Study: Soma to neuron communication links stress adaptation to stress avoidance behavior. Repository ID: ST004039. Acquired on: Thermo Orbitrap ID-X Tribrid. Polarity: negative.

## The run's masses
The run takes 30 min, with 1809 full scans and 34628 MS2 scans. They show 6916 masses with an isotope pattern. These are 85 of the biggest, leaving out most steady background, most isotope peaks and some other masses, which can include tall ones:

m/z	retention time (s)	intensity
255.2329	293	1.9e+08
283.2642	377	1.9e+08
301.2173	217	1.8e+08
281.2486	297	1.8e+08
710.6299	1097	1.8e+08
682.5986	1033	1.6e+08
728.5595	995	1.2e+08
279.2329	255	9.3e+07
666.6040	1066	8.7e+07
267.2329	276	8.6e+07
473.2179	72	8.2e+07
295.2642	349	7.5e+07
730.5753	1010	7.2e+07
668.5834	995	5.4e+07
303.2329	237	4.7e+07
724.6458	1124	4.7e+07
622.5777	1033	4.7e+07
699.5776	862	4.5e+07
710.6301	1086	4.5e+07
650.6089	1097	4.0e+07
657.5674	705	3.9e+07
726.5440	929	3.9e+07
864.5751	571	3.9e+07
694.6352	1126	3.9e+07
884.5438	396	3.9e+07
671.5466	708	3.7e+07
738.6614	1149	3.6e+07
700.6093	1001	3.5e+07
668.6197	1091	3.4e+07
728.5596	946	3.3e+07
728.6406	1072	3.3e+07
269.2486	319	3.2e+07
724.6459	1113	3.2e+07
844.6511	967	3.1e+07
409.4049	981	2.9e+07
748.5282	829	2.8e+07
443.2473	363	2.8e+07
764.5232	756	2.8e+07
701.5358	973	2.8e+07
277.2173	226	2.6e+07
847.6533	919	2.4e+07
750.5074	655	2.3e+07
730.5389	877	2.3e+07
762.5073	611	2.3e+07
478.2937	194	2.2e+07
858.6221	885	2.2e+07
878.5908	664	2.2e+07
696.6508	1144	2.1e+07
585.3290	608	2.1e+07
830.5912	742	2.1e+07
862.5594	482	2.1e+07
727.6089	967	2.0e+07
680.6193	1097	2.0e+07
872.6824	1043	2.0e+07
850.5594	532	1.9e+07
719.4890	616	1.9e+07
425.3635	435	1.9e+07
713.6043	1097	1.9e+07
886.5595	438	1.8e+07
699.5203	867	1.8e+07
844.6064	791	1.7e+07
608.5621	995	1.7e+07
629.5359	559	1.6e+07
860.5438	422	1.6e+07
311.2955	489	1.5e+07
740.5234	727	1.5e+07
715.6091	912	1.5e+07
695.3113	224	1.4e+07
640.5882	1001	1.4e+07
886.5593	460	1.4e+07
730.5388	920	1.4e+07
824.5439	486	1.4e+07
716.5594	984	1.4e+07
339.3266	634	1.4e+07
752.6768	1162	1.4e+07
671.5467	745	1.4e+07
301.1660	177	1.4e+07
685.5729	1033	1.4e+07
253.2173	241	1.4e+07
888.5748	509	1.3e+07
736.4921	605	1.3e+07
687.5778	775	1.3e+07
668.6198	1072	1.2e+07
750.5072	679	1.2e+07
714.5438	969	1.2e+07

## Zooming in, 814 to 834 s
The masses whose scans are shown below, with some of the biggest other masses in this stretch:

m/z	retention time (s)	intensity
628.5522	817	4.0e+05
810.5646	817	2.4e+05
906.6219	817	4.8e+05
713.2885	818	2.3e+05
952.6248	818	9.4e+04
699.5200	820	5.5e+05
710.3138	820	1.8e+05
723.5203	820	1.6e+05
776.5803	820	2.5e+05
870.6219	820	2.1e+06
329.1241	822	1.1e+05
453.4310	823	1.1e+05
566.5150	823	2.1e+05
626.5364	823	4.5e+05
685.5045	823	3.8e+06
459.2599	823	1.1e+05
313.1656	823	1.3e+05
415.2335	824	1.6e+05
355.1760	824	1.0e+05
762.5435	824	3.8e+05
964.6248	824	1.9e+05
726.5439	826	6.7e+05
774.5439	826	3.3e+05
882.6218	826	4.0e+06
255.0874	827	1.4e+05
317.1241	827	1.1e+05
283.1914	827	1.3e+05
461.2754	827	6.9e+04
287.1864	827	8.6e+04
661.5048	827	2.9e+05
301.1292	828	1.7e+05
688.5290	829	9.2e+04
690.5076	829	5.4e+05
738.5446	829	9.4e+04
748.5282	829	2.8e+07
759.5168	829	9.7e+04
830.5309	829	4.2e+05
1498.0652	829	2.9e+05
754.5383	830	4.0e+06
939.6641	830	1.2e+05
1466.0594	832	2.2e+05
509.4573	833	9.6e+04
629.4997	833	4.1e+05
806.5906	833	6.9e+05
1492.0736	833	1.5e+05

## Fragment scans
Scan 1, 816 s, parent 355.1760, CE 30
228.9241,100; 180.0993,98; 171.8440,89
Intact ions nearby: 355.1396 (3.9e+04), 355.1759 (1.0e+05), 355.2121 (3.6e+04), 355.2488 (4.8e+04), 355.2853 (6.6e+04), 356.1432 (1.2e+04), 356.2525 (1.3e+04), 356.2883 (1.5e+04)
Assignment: Tentative composition C18H27O7-. A better scan would help confirm this. The spectrum may be mixed.

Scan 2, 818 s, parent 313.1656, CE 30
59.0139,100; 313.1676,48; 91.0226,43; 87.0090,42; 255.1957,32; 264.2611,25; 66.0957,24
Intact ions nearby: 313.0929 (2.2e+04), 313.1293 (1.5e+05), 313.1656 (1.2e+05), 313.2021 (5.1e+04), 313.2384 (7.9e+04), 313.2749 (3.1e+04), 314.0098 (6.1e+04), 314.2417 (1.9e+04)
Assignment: Tentative composition C16H25O6-. A better scan would help confirm this. The spectrum may be mixed.
Annotated peaks: 59.0139 = C2H3O2-; 87.0090 = C3H3O3-; 313.1676 = precursor

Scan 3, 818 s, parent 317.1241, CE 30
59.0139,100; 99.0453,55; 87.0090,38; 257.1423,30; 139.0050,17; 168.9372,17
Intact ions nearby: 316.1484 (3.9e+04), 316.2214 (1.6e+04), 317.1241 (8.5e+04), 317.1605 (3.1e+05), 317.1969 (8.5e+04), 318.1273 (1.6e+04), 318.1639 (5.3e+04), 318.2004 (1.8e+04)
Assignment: The ion is C14H21O8-. A better scan would help confirm this. The spectrum may be mixed.
Annotated peaks: 59.0139 = C2H3O2-; 87.0090 = C3H3O3-; 99.0453 = C5H7O2-

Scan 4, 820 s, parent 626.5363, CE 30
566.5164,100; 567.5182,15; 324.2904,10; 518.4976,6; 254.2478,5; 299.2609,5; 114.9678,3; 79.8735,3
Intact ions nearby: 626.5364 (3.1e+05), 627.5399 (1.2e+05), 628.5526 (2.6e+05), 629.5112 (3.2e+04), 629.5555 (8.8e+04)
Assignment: Likely formula C35H69NO4 ([M+CH3COO]-, ion C37H72NO6-).
Annotated peaks: 324.2904 = C20H38NO2-; 566.5164 = C35H68NO4- (loss of C2H4O2)

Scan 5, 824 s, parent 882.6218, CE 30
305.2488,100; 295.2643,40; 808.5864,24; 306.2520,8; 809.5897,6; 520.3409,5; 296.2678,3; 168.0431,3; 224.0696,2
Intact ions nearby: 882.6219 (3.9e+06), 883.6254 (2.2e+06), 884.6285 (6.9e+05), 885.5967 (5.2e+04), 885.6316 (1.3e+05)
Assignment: Lipid: PC 19:1_20:3 (C47H86NO8P, [M+CH3COO]-). Double-bond positions are not determined.
Annotated peaks: 295.2643 = C19H35O2-; 305.2488 = C20H33O2-; 520.3409 = C26H51NO7P-; 808.5864 = C46H83NO8P- (loss of C3H6O2)

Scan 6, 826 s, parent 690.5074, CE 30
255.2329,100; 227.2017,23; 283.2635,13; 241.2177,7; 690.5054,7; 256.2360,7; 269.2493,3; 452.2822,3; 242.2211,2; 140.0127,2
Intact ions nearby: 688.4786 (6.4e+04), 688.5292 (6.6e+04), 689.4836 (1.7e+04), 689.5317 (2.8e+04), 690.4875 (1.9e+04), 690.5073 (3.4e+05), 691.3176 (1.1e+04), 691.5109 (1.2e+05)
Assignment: Level 3: PE 16:0_16:0 | C37H74NO8P | [M-H]-.
Annotated peaks: 227.2017 = C14H27O2-; 241.2177 = C15H29O2-; 255.2329 = C16H31O2-; 283.2635 = C18H35O2-; 690.5054 = precursor

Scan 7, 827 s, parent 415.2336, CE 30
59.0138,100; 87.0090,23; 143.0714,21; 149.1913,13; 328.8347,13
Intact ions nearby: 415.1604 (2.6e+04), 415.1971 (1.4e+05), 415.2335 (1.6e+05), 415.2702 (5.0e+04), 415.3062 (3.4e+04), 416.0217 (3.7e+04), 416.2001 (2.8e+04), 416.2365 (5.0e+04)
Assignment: Tentative composition C21H35O8-. The spectrum may be mixed.
Annotated peaks: 59.0138 = C2H3O2-; 87.0090 = C3H3O3-; 143.0714 = C7H11O3-

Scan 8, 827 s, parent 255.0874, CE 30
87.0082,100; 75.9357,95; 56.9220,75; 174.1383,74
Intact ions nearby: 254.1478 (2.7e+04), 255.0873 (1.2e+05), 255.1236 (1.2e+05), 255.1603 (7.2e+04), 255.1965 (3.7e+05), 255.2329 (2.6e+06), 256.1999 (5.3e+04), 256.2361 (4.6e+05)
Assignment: Tentative composition C12H15O6-. The spectrum may be mixed.

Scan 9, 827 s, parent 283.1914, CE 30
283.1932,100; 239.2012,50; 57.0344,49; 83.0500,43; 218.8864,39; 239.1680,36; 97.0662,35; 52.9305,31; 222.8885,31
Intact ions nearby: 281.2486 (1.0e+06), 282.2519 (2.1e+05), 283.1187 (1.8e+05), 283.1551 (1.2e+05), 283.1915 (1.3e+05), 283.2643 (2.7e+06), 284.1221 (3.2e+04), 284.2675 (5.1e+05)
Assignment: Tentative composition C16H27O4-. The spectrum may be mixed.
Annotated peaks: 57.0344 = C3H5O-; 83.0500 = C5H7O-; 97.0662 = C6H9O- (loss of C10H18O3); 239.2012 = C15H27O2- (loss of CO2); 283.1932 = precursor
Chance of each structure for C16H28O4 [M-H]-: 10-Hexyl-11,12-dioxatricyclo[7.2.1.01,6]dodecane-2,3-diol, CCCCCCC1OC23OC1CCC2CCC(O)C3O (0.16); 2,7-dibutyloct-4-enedioic acid, CCCCC(CC=CCC(CCCC)C(=O)O)C(=O)O (0.05); 1-(3-carboxypropyl)cycloundecane-1-carboxylic acid, O=C(O)CCCC1(C(=O)O)CCCCCCCCCC1 (0.04); other (0.75)

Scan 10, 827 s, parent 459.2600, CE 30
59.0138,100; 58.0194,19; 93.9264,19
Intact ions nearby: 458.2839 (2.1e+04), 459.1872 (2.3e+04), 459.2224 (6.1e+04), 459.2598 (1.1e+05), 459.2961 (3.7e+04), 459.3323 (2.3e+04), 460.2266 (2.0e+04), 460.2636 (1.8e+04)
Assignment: Tentative composition C23H39O9-. A better scan would help confirm this. The spectrum may be mixed.
Annotated peaks: 59.0138 = C2H3O2-

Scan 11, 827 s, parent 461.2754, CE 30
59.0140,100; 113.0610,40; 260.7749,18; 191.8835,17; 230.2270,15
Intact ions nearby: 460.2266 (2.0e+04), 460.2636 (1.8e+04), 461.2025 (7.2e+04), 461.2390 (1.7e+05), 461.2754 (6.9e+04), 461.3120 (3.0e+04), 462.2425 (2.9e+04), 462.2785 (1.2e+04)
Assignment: Candidate ion formulas, none certain: C23H41O9-, score 0.79. If C23H41O9-: fragment formulas: 113.0610 C6H9O2-, 59.0140 C2H3O2-. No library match. The spectrum may be mixed.

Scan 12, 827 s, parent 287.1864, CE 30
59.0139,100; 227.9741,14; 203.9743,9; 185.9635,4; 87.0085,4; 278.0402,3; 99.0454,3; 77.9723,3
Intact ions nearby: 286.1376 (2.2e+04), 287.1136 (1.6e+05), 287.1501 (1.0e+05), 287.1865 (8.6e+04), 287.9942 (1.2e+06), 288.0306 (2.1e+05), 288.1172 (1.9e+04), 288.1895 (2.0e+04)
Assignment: Tentative composition C15H27O5-. Another ion of the same compound would help confirm this. The spectrum may be mixed.
Annotated peaks: 59.0139 = C2H3O2-; 87.0085 = C3H3O3-

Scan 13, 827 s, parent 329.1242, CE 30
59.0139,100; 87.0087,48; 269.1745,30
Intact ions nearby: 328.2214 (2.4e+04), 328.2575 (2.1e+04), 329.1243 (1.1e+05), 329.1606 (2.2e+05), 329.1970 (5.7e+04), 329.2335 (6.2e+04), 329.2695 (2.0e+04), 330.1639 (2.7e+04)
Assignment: Tentative composition C15H21O8-. The spectrum may be mixed.
Annotated peaks: 59.0139 = C2H3O2-; 87.0087 = C3H3O3-

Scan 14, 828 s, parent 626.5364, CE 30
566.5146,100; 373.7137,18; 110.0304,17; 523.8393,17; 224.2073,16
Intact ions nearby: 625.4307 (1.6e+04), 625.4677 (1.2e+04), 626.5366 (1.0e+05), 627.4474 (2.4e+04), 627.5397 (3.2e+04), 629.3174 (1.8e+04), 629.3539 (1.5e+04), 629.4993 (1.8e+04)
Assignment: Probably Cer 35:1;O3, C35H69NO4, as [M+CH3COO]-.
Annotated peaks: 566.5146 = C35H68NO4- (loss of C2H4O2)

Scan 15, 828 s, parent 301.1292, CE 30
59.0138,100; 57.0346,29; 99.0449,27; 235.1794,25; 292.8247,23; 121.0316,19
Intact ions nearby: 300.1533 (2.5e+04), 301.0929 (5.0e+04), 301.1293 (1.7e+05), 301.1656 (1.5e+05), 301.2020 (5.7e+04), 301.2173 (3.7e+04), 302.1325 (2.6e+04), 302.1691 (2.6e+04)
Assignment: Tentative composition C14H21O7-. A better scan would help confirm this. The spectrum may be mixed.
Annotated peaks: 57.0346 = C3H5O-; 59.0138 = C2H3O2-; 99.0449 = C5H7O2-

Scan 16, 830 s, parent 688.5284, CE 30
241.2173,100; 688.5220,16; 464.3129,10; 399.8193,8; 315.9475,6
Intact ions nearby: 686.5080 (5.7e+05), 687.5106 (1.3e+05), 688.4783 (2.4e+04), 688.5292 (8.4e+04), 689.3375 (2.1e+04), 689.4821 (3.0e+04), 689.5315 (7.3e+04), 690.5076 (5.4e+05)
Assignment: Probably PE O-33:1, C38H76NO7P, as [M-H]-.
Annotated peaks: 241.2173 = C15H29O2-; 688.5220 = precursor

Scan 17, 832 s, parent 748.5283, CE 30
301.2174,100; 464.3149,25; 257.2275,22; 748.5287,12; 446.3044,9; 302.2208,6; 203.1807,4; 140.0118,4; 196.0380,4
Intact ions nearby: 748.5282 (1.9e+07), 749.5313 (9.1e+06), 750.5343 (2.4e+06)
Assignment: The ion is C43H75NO7P-. Class: Glycerophospholipids.
Annotated peaks: 140.0118 = C2H7NO4P-; 203.1807 = C15H23-; 257.2275 = C19H29-; 301.2174 = C20H29O2-; 446.3044 = C23H45NO5P-; 464.3149 = C23H47NO6P-; 748.5287 = precursor

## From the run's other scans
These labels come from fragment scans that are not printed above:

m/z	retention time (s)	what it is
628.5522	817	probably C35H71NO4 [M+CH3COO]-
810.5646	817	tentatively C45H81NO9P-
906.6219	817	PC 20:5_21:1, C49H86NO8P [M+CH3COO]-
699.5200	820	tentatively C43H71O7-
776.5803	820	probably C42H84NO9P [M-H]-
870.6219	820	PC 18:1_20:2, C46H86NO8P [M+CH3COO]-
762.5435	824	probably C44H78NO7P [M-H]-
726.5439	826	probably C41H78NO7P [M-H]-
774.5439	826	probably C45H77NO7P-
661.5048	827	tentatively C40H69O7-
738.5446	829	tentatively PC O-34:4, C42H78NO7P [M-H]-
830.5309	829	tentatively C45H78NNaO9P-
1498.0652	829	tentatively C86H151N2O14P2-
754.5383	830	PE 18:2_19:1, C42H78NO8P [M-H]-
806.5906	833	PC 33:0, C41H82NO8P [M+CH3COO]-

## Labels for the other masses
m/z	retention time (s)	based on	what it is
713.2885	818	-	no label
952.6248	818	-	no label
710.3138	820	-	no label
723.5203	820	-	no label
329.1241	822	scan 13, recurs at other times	tentatively C15H21O8- (the spectrum may be mixed) (perhaps background, or a peak's tail)
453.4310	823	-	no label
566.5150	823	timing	probably [M-H]- of the molecule that gives 626.5364 (likely Cer 35:1;O3)
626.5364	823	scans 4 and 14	likely Cer 35:1;O3, C35H69NO4 [M+CH3COO]-
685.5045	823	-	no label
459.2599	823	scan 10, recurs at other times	tentatively C23H39O9- (the spectrum may be mixed) (perhaps background, or a peak's tail)
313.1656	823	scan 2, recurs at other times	tentatively C16H25O6- (the spectrum may be mixed) (perhaps background, or a peak's tail)
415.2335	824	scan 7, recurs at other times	tentatively C21H35O8- (the spectrum may be mixed) (perhaps background, or a peak's tail)
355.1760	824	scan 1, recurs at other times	tentatively C18H27O7- (the spectrum may be mixed) (perhaps background, or a peak's tail)
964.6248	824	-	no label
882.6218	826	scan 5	PC 19:1_20:3, C47H86NO8P [M+CH3COO]-
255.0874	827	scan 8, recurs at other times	tentatively C12H15O6- (the spectrum may be mixed) (perhaps background, or a peak's tail)
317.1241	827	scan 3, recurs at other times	probably C14H21O8- (the spectrum may be mixed) (perhaps background, or a peak's tail)
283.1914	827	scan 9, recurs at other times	tentatively C16H27O4- (the spectrum may be mixed) (perhaps background, or a peak's tail)
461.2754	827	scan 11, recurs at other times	no label (perhaps background, or a peak's tail)
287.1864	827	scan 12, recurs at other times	tentatively C15H27O5- (the spectrum may be mixed) (perhaps background, or a peak's tail)
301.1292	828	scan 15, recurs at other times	tentatively C14H21O7- (the spectrum may be mixed) (perhaps background, or a peak's tail)
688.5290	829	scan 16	likely PE O-33:1, C38H76NO7P [M-H]-
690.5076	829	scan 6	PE 16:0_16:0, C37H74NO8P [M-H]-
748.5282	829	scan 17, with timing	C43H75NO7P-, though it may just be [M+Na-2H]- of the molecule that gives 726.5439 (C41H78NO7P)
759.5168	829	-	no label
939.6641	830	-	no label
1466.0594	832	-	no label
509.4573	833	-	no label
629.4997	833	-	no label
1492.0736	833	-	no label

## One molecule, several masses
- At 823 s, 2 masses probably come from one molecule, likely Cer 35:1;O3 (C35H69NO4): 626.5364 [M+CH3COO]- and 566.5150 [M-H]-.